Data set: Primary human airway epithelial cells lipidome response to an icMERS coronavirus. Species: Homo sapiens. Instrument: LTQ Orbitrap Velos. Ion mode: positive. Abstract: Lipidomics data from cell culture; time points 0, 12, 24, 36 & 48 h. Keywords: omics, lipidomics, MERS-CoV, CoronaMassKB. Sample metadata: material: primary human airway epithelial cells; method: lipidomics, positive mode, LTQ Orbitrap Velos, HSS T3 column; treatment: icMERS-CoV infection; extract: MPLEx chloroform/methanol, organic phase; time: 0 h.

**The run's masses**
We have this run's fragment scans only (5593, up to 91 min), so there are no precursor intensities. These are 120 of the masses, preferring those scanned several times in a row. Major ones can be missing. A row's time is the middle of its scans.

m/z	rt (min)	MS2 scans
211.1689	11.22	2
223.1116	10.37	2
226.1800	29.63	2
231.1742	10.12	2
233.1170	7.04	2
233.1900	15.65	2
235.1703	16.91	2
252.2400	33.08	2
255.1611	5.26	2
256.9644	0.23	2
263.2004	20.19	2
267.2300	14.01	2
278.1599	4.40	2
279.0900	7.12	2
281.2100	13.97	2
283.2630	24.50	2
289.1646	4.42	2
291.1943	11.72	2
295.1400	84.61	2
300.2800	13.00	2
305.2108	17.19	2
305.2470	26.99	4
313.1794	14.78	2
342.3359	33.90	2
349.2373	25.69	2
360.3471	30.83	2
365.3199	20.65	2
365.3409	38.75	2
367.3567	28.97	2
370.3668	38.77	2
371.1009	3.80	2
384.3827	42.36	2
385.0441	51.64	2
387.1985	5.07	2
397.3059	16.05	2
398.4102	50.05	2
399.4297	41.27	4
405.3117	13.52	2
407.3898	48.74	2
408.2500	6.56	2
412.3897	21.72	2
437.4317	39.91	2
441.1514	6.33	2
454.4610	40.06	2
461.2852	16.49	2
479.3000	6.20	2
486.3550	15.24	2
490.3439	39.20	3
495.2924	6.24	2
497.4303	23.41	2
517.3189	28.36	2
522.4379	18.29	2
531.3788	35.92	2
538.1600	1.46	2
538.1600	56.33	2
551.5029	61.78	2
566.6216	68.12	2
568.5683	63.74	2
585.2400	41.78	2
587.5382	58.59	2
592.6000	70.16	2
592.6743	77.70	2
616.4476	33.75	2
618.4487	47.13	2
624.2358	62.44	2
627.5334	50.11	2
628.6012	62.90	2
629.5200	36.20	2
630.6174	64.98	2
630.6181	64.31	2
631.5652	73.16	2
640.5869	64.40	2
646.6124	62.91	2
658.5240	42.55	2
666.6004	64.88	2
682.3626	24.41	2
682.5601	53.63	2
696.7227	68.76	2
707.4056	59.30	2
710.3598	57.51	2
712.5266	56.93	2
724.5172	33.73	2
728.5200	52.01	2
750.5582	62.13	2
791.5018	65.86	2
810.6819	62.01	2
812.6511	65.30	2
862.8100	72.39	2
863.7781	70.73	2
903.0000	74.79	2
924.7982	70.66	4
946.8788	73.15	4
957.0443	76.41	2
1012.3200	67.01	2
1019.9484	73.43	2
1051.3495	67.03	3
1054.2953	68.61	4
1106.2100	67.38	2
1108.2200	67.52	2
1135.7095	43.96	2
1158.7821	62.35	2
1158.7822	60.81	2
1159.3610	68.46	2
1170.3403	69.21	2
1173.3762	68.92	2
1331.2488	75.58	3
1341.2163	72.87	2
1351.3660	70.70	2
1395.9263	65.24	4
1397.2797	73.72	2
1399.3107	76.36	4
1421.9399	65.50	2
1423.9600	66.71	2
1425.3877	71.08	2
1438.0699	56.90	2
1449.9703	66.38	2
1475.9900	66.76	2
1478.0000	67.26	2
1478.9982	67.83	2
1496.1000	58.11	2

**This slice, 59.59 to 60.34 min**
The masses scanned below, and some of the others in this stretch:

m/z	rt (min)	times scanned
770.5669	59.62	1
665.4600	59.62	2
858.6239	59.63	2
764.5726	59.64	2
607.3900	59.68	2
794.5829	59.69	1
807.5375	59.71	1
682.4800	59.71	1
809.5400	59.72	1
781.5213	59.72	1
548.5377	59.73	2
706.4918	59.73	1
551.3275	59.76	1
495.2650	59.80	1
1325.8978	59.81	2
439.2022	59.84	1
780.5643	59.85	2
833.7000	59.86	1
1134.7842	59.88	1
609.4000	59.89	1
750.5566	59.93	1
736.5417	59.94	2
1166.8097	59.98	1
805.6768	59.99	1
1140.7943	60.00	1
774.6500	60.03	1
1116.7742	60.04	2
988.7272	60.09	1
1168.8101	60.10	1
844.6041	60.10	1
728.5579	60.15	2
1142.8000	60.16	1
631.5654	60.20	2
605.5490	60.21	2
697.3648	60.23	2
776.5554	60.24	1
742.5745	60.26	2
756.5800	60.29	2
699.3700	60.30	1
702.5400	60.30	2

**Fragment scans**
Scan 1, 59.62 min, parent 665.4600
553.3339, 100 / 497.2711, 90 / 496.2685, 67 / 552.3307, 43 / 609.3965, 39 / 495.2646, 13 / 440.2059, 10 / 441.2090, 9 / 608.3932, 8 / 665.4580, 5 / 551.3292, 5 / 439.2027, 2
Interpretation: Best ion formula, uncertain: C42H64O4P+. The selected precursor is its M+2 isotope peak.

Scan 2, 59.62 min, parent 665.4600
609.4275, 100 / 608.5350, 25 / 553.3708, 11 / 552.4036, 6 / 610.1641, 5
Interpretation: Best ion formula, uncertain: C42H64O4P+. The selected precursor is its M+2 isotope peak.

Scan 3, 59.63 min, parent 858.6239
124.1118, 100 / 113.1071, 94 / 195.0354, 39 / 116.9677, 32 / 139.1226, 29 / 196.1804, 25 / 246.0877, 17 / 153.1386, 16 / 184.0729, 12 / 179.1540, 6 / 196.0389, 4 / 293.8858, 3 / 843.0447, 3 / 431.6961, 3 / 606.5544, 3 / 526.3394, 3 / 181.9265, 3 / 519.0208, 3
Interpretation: Low-mass fragments fit 153.1386 C9H17N2+, 139.1226 C8H15N2+, 124.1118 C8H14N+, 113.1071 C6H13N2+. No confident formula. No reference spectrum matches.

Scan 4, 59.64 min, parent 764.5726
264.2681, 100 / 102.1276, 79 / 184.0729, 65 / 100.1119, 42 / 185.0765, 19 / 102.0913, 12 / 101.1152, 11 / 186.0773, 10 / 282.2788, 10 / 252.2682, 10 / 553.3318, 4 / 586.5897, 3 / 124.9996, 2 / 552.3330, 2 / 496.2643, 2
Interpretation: Low-mass fragments fit 102.1276 C6H16N+, 102.0913 C5H12NO+, 100.1119 C6H14N+. No confident formula. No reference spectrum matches.

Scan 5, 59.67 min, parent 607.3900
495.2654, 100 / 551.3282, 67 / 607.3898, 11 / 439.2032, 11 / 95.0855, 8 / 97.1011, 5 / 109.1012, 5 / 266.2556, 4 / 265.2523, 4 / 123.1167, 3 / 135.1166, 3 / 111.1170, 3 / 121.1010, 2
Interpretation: Likely formula C38H55O4P ([M+H]+, ion C38H56O4P+).
Peak formulas, by exact mass: m/z 607.3898 precursor; m/z 551.3282 C34H48O4P+ loss of C4H8; m/z 495.2654 C30H40O4P+; m/z 439.2032 C26H32O4P+; m/z 109.1012 C8H13+; m/z 97.1011 C7H13+; m/z 95.0855 C7H11+
Structure candidates for C38H55O4P [M+H]+, most likely first: CC(C)(C)c1ccc(OP(=O)(Oc2ccc(C(C)(C)C)cc2C(C)(C)C)Oc2ccc(C(C)(C)C)cc2C(C)(C)C)cc1 (in silico) (0.15); (2-tert-butylphenyl) bis(2,4-ditert-butylphenyl) phosphate, CC(C)(C)c1ccc(OP(=O)(Oc2ccccc2C(C)(C)C)Oc2ccc(C(C)(C)C)cc2C(C)(C)C)c(C(C)(C)C)c1 (0.06); not listed (0.79)

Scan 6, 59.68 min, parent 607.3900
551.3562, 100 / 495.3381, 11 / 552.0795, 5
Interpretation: Best ion formula, uncertain: C38H56O4P+. A better scan would help confirm this. Much of the strong signal is not assigned to this ion.

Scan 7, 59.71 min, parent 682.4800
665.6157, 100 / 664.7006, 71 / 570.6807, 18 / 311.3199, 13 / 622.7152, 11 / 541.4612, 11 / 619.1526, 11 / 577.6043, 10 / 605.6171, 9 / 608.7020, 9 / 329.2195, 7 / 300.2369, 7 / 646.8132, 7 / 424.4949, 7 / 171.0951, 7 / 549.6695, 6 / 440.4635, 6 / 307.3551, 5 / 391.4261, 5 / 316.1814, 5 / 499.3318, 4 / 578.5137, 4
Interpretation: Best ion formula, uncertain: C38H69NO7P+. Much of the strong signal is not assigned to this ion.

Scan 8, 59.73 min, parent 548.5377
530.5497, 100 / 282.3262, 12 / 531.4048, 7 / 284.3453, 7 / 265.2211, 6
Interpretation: Ion formula C36H70NO2+; adduct and structure open. A better scan would help confirm this. Much of the strong signal is not assigned to this ion.

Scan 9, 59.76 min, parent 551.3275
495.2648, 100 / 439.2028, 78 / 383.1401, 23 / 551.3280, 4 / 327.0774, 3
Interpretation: [M+H]+ of C34H47O4P; a weak lead is bis(2,4-ditert-butylphenyl) phenyl phosphate, CC(C)(C)c1ccc(OP(=O)(Oc2ccccc2)Oc2ccc(C(C)(C)C)cc2C(C)(C)C)c(C(C)(C)C)c1 or something close to it. Class: Organic phosphoric acids and derivatives.
Peak formulas, by exact mass: m/z 551.3280 precursor; m/z 495.2648 C30H40O4P+ loss of C4H8; m/z 439.2028 C26H32O4P+; m/z 383.1401 C22H24O4P+
Structure candidates for C34H47O4P [M+H]+, most likely first: bis(2,4-ditert-butylphenyl) phenyl phosphate, CC(C)(C)c1ccc(OP(=O)(Oc2ccccc2)Oc2ccc(C(C)(C)C)cc2C(C)(C)C)c(C(C)(C)C)c1 (0.40); not listed (0.60)

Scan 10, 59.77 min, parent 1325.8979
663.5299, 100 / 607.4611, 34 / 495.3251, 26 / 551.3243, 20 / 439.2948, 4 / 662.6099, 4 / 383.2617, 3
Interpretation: Best ion formula, uncertain: C84H127O8P2+. Another ion of the same compound would help confirm this. Much of the strong signal is not assigned to this ion.

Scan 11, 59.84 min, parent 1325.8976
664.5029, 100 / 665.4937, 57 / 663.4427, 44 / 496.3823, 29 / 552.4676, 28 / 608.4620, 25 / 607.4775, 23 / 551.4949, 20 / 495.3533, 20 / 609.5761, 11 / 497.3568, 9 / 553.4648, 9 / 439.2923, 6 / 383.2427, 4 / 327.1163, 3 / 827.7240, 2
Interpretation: Best ion formula, uncertain: C84H127O8P2+. Another ion of the same compound would help confirm this. Much of the strong signal is not assigned to this ion.

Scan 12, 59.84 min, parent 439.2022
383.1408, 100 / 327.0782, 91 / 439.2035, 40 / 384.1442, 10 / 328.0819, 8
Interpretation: Likely formula C26H31O4P ([M+H]+, ion C26H32O4P+).
Peak formulas, by exact mass: m/z 439.2035 precursor; m/z 383.1408 C22H24O4P+ loss of C4H8; m/z 327.0782 C18H16O4P+

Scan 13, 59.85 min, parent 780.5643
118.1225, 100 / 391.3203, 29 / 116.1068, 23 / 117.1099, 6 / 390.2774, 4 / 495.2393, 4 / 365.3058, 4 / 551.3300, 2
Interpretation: Low-mass fragments fit 118.1225 C6H16NO+, 116.1068 C6H14NO+. No confident formula. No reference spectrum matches.

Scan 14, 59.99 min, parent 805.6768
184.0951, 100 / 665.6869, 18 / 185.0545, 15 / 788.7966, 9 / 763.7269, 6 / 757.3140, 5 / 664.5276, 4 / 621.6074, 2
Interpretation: Best ion formula, uncertain: C45H94N2O7P+. A better scan would help confirm this.

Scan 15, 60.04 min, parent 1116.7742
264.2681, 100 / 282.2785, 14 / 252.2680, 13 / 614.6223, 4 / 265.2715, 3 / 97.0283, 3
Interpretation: [M+H-H2O]+ of C60H111NO18; a weak lead is iGb3Cer d18:1/24:1, CCCCCCCCC=CCCCCCCCCCCCCCC(=O)NC(COC1OC(CO)C(OC2OC(CO)C(O)C(OC3OC(CO)C(O)C(O)C3O)C2O)C(O)C1O)C(O)C=CCCCCCCCCCCCCC or something close to it. Class: Sphingolipids.
Peak formulas, by exact mass: m/z 282.2785 C18H36NO+; m/z 264.2681 C18H34N+; m/z 252.2680 C17H34N+

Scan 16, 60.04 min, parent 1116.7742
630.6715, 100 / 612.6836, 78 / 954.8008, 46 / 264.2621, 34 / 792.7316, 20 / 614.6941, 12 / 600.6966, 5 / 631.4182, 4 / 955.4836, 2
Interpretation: Best ion formula, uncertain: C60H110NO17+. A better scan would help confirm this.

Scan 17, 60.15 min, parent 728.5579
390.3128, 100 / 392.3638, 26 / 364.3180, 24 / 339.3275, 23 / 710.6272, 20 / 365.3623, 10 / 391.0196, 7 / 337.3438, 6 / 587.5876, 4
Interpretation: Best ion formula, uncertain: C41H79NO7P+. A better scan would help confirm this.
Peak formulas, by exact mass: m/z 390.3128 C21H45NO3P+

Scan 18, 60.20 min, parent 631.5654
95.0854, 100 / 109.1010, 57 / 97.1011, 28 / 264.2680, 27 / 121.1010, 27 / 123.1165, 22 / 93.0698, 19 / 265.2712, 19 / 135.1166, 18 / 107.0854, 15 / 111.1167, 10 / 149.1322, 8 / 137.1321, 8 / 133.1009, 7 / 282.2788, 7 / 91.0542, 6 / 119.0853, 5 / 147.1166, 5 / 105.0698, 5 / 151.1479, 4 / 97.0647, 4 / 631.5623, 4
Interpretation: Best ion formula, uncertain: C41H75O4+. A better scan would help confirm this.
Peak formulas, by exact mass: m/z 631.5623 precursor; m/z 151.1479 C11H19+; m/z 149.1322 C11H17+; m/z 147.1166 C11H15+; m/z 137.1321 C10H17+; m/z 135.1166 C10H15+; m/z 133.1009 C10H13+; m/z 123.1165 C9H15+; m/z 121.1010 C9H13+; m/z 119.0853 C9H11+; m/z 111.1167 C8H15+; m/z 109.1010 C8H13+; m/z 107.0854 C8H11+; m/z 105.0698 C8H9+; m/z 97.1011 C7H13+; m/z 97.0647 C6H9O+; m/z 95.0854 C7H11+; m/z 93.0698 C7H9+; m/z 91.0542 C7H7+

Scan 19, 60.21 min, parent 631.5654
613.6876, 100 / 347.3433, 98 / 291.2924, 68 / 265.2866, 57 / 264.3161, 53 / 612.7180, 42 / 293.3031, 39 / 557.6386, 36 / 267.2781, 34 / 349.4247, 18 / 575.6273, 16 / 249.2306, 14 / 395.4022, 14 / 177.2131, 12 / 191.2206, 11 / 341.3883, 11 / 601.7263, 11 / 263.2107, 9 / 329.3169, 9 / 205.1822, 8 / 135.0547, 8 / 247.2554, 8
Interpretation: Best ion formula, uncertain: C41H75O4+. A better scan would help confirm this. Much of the strong signal is not assigned to this ion.

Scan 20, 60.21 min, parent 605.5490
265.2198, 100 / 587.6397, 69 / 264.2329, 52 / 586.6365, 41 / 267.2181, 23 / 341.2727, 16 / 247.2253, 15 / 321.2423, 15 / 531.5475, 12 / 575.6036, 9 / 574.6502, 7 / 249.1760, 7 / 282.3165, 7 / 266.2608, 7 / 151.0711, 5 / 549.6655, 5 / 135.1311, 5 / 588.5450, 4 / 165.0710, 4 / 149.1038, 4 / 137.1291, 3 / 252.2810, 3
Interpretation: Ion formula C39H73O4+; adduct and structure open. A better scan would help confirm this.

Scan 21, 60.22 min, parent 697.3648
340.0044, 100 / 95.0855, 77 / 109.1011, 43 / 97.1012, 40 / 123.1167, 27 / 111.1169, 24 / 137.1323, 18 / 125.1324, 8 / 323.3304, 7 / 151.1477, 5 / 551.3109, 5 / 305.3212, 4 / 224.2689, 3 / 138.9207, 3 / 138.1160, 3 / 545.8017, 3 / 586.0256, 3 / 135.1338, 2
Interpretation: Low-mass fragments fit 137.1323 C10H17+, 125.1324 C9H17+, 123.1167 C9H15+, 111.1169 C8H15+, 109.1011 C8H13+, 97.1012 C7H13+, 95.0855 C7H11+. Formula candidates: C36H54N2NaO10+, score 0.09. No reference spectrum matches.

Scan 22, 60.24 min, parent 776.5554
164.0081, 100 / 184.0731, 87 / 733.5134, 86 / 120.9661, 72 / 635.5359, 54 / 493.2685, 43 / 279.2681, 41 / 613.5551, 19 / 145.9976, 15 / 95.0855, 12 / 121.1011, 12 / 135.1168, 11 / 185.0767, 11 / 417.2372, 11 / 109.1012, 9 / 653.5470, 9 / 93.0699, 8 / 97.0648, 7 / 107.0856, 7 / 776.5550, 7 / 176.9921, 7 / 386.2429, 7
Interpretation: Best ion formula, uncertain: C43H80NNaO7P+.
Peak formulas, by exact mass: m/z 776.5550 precursor; m/z 733.5134 C41H75NaO7P+ loss of C2H5N; m/z 635.5359 C41H72NaO3+; m/z 493.2685 C25H43NaO6P+; m/z 417.2372 C19H39NaO6P+; m/z 386.2429 C18H38NNaO4P+; m/z 279.2681 C19H35O+; m/z 176.9921 C3H7NaO5P+; m/z 164.0081 C2H8NNaO4P+; m/z 145.9976 C2H6NNaO3P+; m/z 135.1168 C10H15+; m/z 121.1011 C9H13+; m/z 109.1012 C8H13+; m/z 107.0856 C8H11+; m/z 97.0648 C6H9O+; m/z 95.0855 C7H11+; m/z 93.0699 C7H9+

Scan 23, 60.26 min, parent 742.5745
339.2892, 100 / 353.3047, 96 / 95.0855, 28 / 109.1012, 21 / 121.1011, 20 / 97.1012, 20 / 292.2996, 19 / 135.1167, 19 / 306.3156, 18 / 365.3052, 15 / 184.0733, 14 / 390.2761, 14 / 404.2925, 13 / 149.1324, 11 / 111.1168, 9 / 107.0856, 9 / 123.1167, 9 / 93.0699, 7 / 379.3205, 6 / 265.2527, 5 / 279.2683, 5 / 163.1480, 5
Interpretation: Best ion formula, uncertain: C42H81NO7P+.
Peak formulas, by exact mass: m/z 390.2761 C20H41NO4P+; m/z 379.3205 C24H43O3+; m/z 365.3052 C23H41O3+; m/z 353.3047 C22H41O3+; m/z 339.2892 C21H39O3+; m/z 306.3156 C21H40N+; m/z 292.2996 C20H38N+; m/z 279.2683 C19H35O+; m/z 265.2527 C18H33O+; m/z 184.0733 C5H15NO4P+; m/z 163.1480 C12H19+; m/z 149.1324 C11H17+; m/z 135.1167 C10H15+; m/z 123.1167 C9H15+; m/z 121.1011 C9H13+; m/z 111.1168 C8H15+; m/z 109.1012 C8H13+; m/z 107.0856 C8H11+; m/z 97.1012 C7H13+; m/z 95.0855 C7H11+; m/z 93.0699 C7H9+

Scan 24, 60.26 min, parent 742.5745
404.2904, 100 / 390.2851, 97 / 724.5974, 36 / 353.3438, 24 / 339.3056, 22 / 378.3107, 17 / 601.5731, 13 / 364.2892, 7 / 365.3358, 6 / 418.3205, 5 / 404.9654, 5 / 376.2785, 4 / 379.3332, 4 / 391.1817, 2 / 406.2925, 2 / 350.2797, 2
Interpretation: Ion formula C42H81NO7P+; adduct and structure open. A better scan would help confirm this.

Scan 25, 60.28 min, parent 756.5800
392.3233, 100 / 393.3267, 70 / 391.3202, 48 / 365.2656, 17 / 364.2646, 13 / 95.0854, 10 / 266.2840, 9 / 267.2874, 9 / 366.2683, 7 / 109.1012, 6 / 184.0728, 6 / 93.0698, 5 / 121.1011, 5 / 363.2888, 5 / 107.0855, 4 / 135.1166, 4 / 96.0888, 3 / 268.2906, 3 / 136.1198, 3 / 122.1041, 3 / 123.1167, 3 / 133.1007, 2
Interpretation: Low-mass fragments fit 109.1012 C8H13+, 95.0854 C7H11+, 93.0698 C7H9+. No confident formula. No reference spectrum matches.

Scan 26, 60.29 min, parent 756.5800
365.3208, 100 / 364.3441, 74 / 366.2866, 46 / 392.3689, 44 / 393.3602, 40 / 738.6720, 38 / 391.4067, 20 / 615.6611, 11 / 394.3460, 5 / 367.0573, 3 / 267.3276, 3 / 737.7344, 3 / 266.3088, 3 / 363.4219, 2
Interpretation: Best ion formula, uncertain: C43H81NO7P+. The selected precursor is its M+2 isotope peak.

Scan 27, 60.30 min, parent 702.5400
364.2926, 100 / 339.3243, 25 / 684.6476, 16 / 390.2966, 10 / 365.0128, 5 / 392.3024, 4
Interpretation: Ion formula C39H77NO7P+; adduct and structure open. A better scan would help confirm this.

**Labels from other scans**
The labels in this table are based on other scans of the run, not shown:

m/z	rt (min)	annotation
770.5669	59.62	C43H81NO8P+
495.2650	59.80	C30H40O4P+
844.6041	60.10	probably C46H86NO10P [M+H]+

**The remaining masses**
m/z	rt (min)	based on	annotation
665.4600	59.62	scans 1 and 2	perhaps an isotope peak of C42H64O4P+
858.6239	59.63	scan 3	unknown
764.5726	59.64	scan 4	unknown
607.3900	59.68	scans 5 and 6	probably C38H55O4P [M+H]+
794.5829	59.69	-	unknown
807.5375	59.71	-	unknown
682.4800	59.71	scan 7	tentatively C38H69NO7P+ (the spectrum may be mixed)
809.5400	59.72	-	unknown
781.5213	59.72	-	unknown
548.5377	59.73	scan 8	probably C36H70NO2+ (the spectrum may be mixed)
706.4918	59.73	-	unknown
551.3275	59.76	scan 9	tentatively bis(2,4-ditert-butylphenyl) phenyl phosphate or an isomer, C34H47O4P [M+H]+, usually a lab contaminant
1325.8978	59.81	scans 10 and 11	tentatively C84H127O8P2+ (the spectrum may be mixed)
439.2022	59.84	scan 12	probably C26H31O4P [M+H]+
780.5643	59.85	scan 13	unknown
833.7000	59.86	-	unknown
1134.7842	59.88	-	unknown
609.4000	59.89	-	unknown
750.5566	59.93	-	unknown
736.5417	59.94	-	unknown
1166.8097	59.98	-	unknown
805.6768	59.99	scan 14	tentatively C45H94N2O7P+
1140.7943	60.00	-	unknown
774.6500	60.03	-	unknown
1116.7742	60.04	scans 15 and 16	tentatively iGb3Cer d18:1/24:1 or an isomer, C60H111NO18 [M+H-H2O]+
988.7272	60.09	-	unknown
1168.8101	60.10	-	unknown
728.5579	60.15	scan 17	tentatively C41H79NO7P+
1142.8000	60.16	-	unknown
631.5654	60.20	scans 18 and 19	tentatively C41H75O4+
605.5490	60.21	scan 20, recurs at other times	probably C39H73O4+ (perhaps background, or a peak's tail)
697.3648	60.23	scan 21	unknown
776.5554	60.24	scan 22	tentatively C43H80NNaO7P+
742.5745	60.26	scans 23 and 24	tentatively C42H81NO7P+
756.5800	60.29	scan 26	perhaps an isotope peak of C43H81NO7P+
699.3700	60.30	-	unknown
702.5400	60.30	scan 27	probably C39H77NO7P+